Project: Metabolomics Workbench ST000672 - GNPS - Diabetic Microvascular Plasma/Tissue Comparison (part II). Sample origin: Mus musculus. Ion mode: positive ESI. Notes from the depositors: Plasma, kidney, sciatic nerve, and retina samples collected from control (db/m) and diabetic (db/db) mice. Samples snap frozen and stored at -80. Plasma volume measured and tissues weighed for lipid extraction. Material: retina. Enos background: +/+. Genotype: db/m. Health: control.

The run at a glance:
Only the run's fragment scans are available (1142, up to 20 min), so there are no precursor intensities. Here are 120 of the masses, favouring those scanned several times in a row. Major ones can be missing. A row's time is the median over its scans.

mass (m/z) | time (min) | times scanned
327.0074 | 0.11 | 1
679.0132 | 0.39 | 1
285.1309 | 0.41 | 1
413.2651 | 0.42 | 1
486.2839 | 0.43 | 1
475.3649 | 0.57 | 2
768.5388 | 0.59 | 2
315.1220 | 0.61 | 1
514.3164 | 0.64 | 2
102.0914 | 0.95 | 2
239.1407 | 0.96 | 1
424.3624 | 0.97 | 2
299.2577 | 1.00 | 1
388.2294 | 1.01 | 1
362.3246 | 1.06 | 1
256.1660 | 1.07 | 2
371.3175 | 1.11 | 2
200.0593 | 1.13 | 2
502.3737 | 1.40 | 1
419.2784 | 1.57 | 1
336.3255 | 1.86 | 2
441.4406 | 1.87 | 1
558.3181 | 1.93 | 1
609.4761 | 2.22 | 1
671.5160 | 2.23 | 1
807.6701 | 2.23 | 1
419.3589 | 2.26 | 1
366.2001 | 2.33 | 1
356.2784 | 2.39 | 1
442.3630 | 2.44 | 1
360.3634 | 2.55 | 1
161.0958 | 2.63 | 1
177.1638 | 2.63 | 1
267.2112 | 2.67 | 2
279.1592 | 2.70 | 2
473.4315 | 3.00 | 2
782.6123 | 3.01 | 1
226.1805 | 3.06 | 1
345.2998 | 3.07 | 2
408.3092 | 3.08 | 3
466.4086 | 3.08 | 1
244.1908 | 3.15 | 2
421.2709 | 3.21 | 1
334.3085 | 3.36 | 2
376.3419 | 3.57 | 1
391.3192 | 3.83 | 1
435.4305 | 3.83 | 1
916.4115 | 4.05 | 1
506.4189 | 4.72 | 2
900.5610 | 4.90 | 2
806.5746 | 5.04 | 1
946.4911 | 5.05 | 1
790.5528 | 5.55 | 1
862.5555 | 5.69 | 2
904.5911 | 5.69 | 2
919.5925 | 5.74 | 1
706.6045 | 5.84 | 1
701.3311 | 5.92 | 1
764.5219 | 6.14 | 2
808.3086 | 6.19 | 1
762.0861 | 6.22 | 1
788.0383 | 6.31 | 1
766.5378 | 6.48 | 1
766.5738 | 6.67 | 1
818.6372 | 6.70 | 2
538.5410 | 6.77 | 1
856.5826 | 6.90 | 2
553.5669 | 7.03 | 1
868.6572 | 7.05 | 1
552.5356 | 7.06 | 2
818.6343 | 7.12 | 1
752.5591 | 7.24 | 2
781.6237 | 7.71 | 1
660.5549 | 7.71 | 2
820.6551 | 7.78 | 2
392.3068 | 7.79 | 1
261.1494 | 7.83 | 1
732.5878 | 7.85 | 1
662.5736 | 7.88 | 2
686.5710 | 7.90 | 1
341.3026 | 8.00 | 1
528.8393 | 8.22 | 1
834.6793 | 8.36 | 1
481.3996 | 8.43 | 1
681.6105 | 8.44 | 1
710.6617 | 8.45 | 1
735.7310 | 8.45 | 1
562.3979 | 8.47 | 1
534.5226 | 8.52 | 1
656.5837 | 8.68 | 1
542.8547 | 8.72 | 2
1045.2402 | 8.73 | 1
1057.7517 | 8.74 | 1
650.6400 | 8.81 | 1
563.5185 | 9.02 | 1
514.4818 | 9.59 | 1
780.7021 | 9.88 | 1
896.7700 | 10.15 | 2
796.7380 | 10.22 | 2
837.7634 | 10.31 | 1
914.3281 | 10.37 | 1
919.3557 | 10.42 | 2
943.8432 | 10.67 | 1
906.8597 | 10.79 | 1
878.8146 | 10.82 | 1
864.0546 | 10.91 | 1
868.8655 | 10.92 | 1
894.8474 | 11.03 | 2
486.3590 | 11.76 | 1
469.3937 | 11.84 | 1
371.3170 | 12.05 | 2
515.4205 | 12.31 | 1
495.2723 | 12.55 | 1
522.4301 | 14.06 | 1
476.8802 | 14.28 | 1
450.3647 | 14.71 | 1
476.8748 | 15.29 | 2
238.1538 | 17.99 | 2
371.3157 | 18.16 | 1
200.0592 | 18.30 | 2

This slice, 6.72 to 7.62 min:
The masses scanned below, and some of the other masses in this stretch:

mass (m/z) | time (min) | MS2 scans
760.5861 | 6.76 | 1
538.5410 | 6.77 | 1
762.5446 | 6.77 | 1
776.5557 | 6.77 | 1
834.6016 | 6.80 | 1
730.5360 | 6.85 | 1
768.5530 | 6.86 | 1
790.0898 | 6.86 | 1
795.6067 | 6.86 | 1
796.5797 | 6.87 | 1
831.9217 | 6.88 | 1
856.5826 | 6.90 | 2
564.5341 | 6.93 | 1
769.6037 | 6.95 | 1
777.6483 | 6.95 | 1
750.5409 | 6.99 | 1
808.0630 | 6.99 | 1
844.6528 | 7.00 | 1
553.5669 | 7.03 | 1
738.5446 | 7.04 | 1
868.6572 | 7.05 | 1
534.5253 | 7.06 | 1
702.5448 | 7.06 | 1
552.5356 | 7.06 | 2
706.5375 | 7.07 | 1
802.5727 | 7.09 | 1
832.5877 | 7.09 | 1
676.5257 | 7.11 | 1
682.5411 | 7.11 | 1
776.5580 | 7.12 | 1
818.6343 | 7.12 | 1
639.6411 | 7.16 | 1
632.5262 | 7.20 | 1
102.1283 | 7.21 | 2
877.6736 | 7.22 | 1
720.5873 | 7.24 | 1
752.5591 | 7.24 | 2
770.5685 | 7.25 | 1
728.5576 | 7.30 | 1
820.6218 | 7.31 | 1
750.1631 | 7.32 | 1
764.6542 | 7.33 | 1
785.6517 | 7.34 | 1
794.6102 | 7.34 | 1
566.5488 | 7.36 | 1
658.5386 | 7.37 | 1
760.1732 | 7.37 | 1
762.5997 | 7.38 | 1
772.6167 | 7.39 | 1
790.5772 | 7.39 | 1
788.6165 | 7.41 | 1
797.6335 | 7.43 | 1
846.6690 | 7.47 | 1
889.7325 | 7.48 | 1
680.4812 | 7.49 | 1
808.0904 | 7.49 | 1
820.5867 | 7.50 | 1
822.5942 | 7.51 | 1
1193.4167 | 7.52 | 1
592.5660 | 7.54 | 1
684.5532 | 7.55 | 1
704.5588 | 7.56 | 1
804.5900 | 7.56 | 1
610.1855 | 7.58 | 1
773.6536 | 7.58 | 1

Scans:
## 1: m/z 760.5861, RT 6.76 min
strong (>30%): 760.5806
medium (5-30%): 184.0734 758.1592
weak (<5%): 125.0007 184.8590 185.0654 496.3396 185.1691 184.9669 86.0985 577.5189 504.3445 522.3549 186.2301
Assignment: Lipid: PC 34:1 (C42H82NO8P, [M+H]+).
Annotated peaks:
125.0007 = C2H6O4P+
184.0734 = C5H15NO4P+
496.3396 = C24H51NO7P+
504.3445 = C26H51NO6P+
522.3549 = C26H53NO7P+
577.5189 = C37H69O4+
760.5806 = C42H83NO8P+ precursor

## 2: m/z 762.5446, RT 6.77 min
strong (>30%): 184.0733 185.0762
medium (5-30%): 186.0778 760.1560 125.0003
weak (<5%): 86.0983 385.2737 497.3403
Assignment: Lipid: PC O-36:7 (C44H76NO7P, [M+H]+).
Annotated peaks:
125.0003 = C2H6O4P+
184.0733 = C5H15NO4P+

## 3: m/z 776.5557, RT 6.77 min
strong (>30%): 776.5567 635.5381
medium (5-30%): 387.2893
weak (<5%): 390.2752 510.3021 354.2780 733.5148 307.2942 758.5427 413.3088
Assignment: Composition C45H79NO7P+; not identified further.

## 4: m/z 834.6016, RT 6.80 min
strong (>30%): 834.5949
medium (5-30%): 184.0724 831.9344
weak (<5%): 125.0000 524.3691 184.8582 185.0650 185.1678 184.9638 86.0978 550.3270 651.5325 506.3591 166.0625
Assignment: PC 40:6, C48H84NO8P, [M+H]+; phosphatidylcholine by its class-specific fragments.
Annotated peaks:
125.0000 = C2H6O4P+
184.0724 = C5H15NO4P+
524.3691 = C26H55NO7P+
550.3270 = C30H49NO6P+
834.5949 = C48H85NO8P+ precursor

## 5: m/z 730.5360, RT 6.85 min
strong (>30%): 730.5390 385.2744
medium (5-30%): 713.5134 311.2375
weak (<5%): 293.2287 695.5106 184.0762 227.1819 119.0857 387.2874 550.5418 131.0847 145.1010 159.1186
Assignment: The fragments point to diacylglycerol: DG 22:6_22:6, C47H68O5, [M+NH4]+.
Annotated peaks:
293.2287 = C22H29+
311.2375 = C22H31O+
385.2744 = C25H37O3+
713.5134 = C47H69O5+ (loss of NH3)
730.5390 = C47H72NO5+ precursor

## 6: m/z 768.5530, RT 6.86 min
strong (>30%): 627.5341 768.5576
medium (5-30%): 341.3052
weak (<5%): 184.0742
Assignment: Composition C43H79NO8P+; not identified further. Likely class: Glycerophospholipids.
Annotated peaks:
184.0742 = C5H15NO4P+
341.3052 = C21H41O3+
627.5341 = C41H71O4+
768.5576 = C43H79NO8P+ precursor

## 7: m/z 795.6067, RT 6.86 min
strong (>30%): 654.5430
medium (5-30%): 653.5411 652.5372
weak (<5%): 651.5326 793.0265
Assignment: Tentatively the lipid PC O-38:5 (C46H84NO7P, [M+H]+). What was isolated is the M+1 isotope of that ion.

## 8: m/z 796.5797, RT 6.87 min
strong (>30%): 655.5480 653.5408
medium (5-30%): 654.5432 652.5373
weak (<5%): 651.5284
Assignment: Best ion formula, uncertain: C45H83NO8P+. This scan alone may not settle the call.

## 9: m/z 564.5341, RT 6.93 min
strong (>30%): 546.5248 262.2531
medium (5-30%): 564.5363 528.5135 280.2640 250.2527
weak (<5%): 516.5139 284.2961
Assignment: Tentatively the lipid Cer 36:2;O2 (C36H69NO3, [M+H]+).
Annotated peaks:
250.2527 = C17H32N+
262.2531 = C18H32N+
280.2640 = C18H34NO+
528.5135 = C36H66NO+ (loss of 2 H2O)
546.5248 = C36H68NO2+ (loss of H2O)
564.5363 = C36H70NO3+ precursor

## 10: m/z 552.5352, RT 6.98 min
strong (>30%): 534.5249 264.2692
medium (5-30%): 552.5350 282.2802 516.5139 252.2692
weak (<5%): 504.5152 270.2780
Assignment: Level 3: Cer 18:1;O2/17:0 | C35H69NO3 | [M+H]+.
Annotated peaks:
252.2692 = C17H34N+
264.2692 = C18H34N+
282.2802 = C18H36NO+
516.5139 = C35H66NO+ (loss of 2 H2O)
534.5249 = C35H68NO2+ (loss of H2O)
552.5350 = C35H70NO3+ precursor

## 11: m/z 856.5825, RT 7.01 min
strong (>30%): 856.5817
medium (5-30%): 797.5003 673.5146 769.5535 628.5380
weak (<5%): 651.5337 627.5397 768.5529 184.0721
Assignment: Best ion formula, uncertain: C48H84NNaO8P+. Likely class: Glycerophospholipids.
Annotated peaks:
627.5397 = C41H71O4+
628.5380 = C35H76NNaO4P+
856.5817 = C48H84NNaO8P+ precursor

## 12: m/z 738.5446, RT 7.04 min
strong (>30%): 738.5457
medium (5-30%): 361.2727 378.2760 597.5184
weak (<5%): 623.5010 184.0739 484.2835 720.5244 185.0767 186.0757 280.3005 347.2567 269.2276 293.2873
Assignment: Composition C42H77NO7P+; not identified further. Likely class: Glycerophospholipids.
Annotated peaks:
184.0739 = C5H15NO4P+
186.0757 = C8H12NO4+
269.2276 = C20H29+
280.3005 = C19H38N+
347.2567 = C22H35O3+
361.2727 = C23H37O3+
378.2760 = C19H41NO4P+
484.2835 = C25H43NO6P+
738.5457 = C42H77NO7P+ precursor

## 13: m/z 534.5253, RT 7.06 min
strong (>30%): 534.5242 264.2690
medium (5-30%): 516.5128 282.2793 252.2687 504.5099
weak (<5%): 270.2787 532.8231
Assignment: Appears at about the same time as scan 10, and together they fit one molecule, C35H69NO3, as [M+H]+ there and [M+H-H2O]+ here. Cer 18:1;O2/17:0, C35H69NO3, [M+H-H2O]+; ceramide by its class-specific fragments.
Annotated peaks:
252.2687 = C17H34N+
264.2690 = C18H34N+
282.2793 = C18H36NO+
516.5128 = C35H66NO+ (loss of H2O)
534.5242 = C35H68NO2+ precursor

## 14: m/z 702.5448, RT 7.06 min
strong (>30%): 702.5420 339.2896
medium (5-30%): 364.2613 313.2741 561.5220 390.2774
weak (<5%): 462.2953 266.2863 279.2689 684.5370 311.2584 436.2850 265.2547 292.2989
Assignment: Ion C39H77NO7P+, likely [M+H]+ of C39H76NO7P; structure open. Likely class: Glycerophospholipids.
Annotated peaks:
266.2863 = C18H36N+
313.2741 = C19H37O3+
339.2896 = C21H39O3+
390.2774 = C20H41NO4P+
462.2953 = C23H45NO6P+
561.5220 = C37H69O3+
702.5420 = C39H77NO7P+ precursor

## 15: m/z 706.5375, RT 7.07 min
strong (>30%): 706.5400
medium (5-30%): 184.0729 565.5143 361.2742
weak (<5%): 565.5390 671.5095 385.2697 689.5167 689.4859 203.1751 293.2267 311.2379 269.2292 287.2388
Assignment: Composition C38H77NO8P+; not identified further. Likely class: Glycerophospholipids.
Annotated peaks:
184.0729 = C5H15NO4P+
293.2267 = C22H29+
361.2742 = C23H37O3+
385.2697 = C18H42O6P+
689.5167 = C38H74O8P+ (loss of NH3)
706.5400 = C38H77NO8P+ precursor

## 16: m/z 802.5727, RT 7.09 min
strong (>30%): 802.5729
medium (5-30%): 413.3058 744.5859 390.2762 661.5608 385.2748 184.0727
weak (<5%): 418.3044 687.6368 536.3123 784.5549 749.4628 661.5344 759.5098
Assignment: Composition C47H81NO7P+; not identified further. Likely class: Glycerophospholipids.
Annotated peaks:
184.0727 = C5H15NO4P+
385.2748 = C25H37O3+
390.2762 = C20H41NO4P+
536.3123 = C29H47NO6P+
661.5344 = C41H74O4P+
661.5608 = C45H73O3+
802.5729 = C47H81NO7P+ precursor

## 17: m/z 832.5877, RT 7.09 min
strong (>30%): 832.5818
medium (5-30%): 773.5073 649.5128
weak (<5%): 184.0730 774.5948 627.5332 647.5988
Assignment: Ion C46H84NNaO8P+, likely [M+Na]+ of C46H84NO8P; structure open. Likely class: Glycerophospholipids.
Annotated peaks:
773.5073 = C43H75NaO8P+ (loss of C3H9N)
832.5818 = C46H84NNaO8P+ precursor

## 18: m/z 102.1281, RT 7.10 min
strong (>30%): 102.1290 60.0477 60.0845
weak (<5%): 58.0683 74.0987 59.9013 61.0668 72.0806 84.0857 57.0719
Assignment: Best ion formula, uncertain: C6H16N+.

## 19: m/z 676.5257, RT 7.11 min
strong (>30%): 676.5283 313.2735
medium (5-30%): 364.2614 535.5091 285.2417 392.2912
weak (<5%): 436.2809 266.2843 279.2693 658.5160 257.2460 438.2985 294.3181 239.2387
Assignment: Tentative: PE O-32:1 (C37H74NO7P, [M+H]+). (ether phosphatidylethanolamine).
Annotated peaks:
239.2387 = C16H31O+
257.2460 = C16H33O2+
266.2843 = C18H36N+
285.2417 = C17H33O3+
313.2735 = C19H37O3+
392.2912 = C20H43NO4P+
676.5283 = C37H75NO7P+ precursor

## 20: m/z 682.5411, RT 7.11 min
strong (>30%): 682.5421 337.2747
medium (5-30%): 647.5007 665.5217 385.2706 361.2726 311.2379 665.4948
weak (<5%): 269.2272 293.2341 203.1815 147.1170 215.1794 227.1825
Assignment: Level 3: DG 40:8 | C43H68O5 | [M+NH4]+.
Annotated peaks:
147.1170 = C11H15+
215.1794 = C16H23+
269.2272 = C20H29+
293.2341 = C15H33O5+
311.2379 = C22H31O+
337.2747 = C21H37O3+
361.2726 = C23H37O3+
647.5007 = C43H67O4+ (loss of H2O + NH3)
682.5421 = C43H72NO5+ precursor

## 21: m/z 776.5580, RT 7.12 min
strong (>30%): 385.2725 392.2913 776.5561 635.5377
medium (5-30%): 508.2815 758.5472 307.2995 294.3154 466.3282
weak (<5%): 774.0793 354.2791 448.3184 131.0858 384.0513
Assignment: Tentatively the lipid PE O-40:7 (C45H78NO7P, [M+H]+).
Annotated peaks:
294.3154 = C20H40N+
307.2995 = C21H39O+
392.2913 = C20H43NO4P+
466.3282 = C23H49NO6P+
508.2815 = C27H43NO6P+
758.5472 = C45H77NO6P+ (loss of H2O)
776.5561 = C45H79NO7P+ precursor

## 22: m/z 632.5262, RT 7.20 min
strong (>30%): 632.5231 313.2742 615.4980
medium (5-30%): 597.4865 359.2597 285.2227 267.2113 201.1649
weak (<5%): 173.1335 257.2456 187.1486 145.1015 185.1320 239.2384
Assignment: The fragments point to diacylglycerol: DG 16:0_20:5, C39H66O5, [M+NH4]+. Chain lengths come from the fragments; sn-positions and double-bond positions are open.
Annotated peaks:
201.1649 = C15H21+
267.2113 = C20H27+
285.2227 = C20H29O+
313.2742 = C19H37O3+
359.2597 = C23H35O3+
597.4865 = C39H65O4+ (loss of H2O + NH3)
615.4980 = C39H67O5+ (loss of NH3)
632.5231 = C39H70NO5+ precursor

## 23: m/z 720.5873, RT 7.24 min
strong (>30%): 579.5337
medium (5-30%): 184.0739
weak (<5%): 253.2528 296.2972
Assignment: Tentatively the lipid PC O-32:0 (C40H82NO7P, [M+H]+). This scan alone may not settle the call.
Annotated peaks:
184.0739 = C5H15NO4P+
579.5337 = C37H71O4+

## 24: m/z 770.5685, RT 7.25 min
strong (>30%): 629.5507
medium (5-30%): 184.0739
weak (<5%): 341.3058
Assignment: Composition C43H81NO8P+; not identified further. Likely class: Glycerophospholipids.
Annotated peaks:
184.0739 = C5H15NO4P+
629.5507 = C41H73O4+

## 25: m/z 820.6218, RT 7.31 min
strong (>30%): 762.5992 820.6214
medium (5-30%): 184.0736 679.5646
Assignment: Best ion formula, uncertain: C48H87NO7P+. This scan alone may not settle the call.

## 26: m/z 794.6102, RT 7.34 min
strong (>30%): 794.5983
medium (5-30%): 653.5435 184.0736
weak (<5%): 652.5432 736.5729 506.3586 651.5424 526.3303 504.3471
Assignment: Likely the lipid PC O-38:5 (C46H84NO7P, [M+H]+).
Annotated peaks:
184.0736 = C5H15NO4P+
652.5432 = C39H75NO4P+
794.5983 = C46H85NO7P+ precursor

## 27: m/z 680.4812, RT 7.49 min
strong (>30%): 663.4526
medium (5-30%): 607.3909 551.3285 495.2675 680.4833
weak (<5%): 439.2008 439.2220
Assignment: Likely Tris(2,4-di-tert-butylphenyl)phosphate, CC(C)(C)c1ccc(OP(=O)(Oc2ccc(C(C)(C)C)cc2C(C)(C)C)Oc2ccc(C(C)(C)C)cc2C(C)(C)C)c(C(C)(C)C)c1 or a close isomer (C42H63O4P, [M+NH4]+). Likely class: Organic phosphoric acids and derivatives.
Annotated peaks:
495.2675 = C30H40O4P+
551.3285 = C34H48O4P+
607.3909 = C38H56O4P+ (loss of C4H11N)
663.4526 = C42H64O4P+ (loss of NH3)
680.4833 = C42H67NO4P+ precursor
Chance of each structure for C42H63O4P [M+NH4]+:
Tris(2,4-di-tert-butylphenyl)phosphate, CC(C)(C)c1ccc(OP(=O)(Oc2ccc(C(C)(C)C)cc2C(C)(C)C)Oc2ccc(C(C)(C)C)cc2C(C)(C)C)c(C(C)(C)C)c1 (36%)
tris(3,5-ditert-butylphenyl) phosphate, CC(C)(C)c1cc(OP(=O)(Oc2cc(C(C)(C)C)cc(C(C)(C)C)c2)Oc2cc(C(C)(C)C)cc(C(C)(C)C)c2)cc(C(C)(C)C)c1 (4%)
other (60%)

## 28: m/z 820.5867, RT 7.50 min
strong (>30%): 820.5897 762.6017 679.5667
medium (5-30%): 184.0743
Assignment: Best ion formula, uncertain: C47H83NO8P+. Likely class: Glycerophospholipids.
Annotated peaks:
184.0743 = C5H15NO4P+
679.5667 = C45H75O4+
820.5897 = C47H83NO8P+ precursor

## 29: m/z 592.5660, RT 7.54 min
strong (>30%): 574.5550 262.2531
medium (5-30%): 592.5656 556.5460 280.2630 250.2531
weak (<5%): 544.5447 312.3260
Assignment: Tentatively the lipid Cer 38:2;O2 (C38H73NO3, [M+H]+).
Annotated peaks:
250.2531 = C17H32N+
262.2531 = C18H32N+
280.2630 = C18H34NO+
556.5460 = C38H70NO+ (loss of 2 H2O)
574.5550 = C38H72NO2+ (loss of H2O)
592.5656 = C38H74NO3+ precursor

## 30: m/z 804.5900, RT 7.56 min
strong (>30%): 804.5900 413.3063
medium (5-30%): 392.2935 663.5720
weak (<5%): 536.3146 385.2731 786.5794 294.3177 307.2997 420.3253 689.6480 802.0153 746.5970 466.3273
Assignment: Tentatively the lipid PE O-42:7 (C47H82NO7P, [M+H]+).
Annotated peaks:
294.3177 = C20H40N+
413.3063 = C27H41O3+
536.3146 = C29H47NO6P+
663.5720 = C45H75O3+
786.5794 = C47H81NO6P+ (loss of H2O)
804.5900 = C47H83NO7P+ precursor

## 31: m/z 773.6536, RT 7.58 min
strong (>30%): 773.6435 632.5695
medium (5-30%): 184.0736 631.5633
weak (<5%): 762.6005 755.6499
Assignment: Composition C44H90N2O6P+; not identified further.

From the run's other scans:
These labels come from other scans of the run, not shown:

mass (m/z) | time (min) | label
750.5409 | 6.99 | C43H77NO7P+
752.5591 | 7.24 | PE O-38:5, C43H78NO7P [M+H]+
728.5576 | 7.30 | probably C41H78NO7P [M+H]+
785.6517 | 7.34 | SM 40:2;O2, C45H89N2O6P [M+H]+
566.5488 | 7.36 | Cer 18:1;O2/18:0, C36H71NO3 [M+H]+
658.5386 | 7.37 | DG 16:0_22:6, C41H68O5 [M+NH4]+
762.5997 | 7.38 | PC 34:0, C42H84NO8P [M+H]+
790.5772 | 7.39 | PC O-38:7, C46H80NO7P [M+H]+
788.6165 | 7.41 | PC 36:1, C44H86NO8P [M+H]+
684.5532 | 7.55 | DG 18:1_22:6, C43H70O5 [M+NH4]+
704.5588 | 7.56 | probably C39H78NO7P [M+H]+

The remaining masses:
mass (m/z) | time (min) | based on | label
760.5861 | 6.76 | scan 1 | PC 34:1, C42H82NO8P [M+H]+
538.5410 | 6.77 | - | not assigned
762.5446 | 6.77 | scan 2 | PC O-36:7, C44H76NO7P [M+H]+
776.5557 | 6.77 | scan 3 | probably C45H79NO7P+
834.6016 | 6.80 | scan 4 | PC 40:6, C48H84NO8P [M+H]+
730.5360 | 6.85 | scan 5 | DG 22:6_22:6, C47H68O5 [M+NH4]+
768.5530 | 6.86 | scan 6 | C43H79NO8P+
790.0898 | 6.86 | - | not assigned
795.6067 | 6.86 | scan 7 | perhaps an isotope peak of C46H85NO7P+
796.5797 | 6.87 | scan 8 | tentatively C45H83NO8P+
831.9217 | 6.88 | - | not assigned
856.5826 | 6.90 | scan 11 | tentatively C48H84NNaO8P+
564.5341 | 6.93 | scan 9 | tentatively Cer 36:2;O2, C36H69NO3 [M+H]+
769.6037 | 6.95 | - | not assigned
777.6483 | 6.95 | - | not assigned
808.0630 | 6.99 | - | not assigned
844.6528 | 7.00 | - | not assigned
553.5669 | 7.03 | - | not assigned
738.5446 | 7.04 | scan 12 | C42H77NO7P+
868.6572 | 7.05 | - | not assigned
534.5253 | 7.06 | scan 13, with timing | probably [M+H-H2O]+ of the molecule that gives 552.5356 (Cer 18:1;O2/17:0)
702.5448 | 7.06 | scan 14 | probably C39H76NO7P [M+H]+
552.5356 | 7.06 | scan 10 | Cer 18:1;O2/17:0, C35H69NO3 [M+H]+
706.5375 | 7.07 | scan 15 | C38H77NO8P+
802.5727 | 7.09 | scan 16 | C47H81NO7P+
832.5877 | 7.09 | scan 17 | probably C46H84NO8P [M+Na]+
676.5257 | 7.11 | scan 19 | tentatively PE O-32:1 or an isomer, C37H74NO7P [M+H]+
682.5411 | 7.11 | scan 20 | DG 40:8, C43H68O5 [M+NH4]+
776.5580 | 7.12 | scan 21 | tentatively PE O-40:7, C45H78NO7P [M+H]+
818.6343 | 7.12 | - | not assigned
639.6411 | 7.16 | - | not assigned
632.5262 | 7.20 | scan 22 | DG 16:0_20:5, C39H66O5 [M+NH4]+
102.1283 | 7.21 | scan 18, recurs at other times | tentatively C6H16N+ (perhaps background, or a peak's tail)
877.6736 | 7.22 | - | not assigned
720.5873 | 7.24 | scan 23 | tentatively PC O-32:0, C40H82NO7P [M+H]+
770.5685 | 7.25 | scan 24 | C43H81NO8P+
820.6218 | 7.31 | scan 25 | tentatively C48H87NO7P+
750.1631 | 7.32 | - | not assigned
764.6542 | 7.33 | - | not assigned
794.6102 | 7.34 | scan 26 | likely PC O-38:5, C46H84NO7P [M+H]+
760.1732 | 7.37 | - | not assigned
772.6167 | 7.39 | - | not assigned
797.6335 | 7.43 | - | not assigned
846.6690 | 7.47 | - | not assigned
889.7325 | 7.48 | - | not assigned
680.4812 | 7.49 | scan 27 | likely Tris(2,4-di-tert-butylphenyl)phosphate or an isomer, C42H63O4P [M+NH4]+, usually a lab contaminant
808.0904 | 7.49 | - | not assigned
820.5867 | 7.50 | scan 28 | tentatively C47H83NO8P+
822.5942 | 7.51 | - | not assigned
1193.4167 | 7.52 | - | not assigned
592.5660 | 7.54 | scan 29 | tentatively Cer 38:2;O2, C38H73NO3 [M+H]+
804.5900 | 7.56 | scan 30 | tentatively PE O-42:7, C47H82NO7P [M+H]+
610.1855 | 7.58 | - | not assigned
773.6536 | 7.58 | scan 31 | probably C44H90N2O6P+

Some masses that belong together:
- At 7.06 min, 2 masses probably come from one molecule, Cer 18:1;O2/17:0 (C35H69NO3): 552.5356 [M+H]+ and 534.5253 [M+H-H2O]+.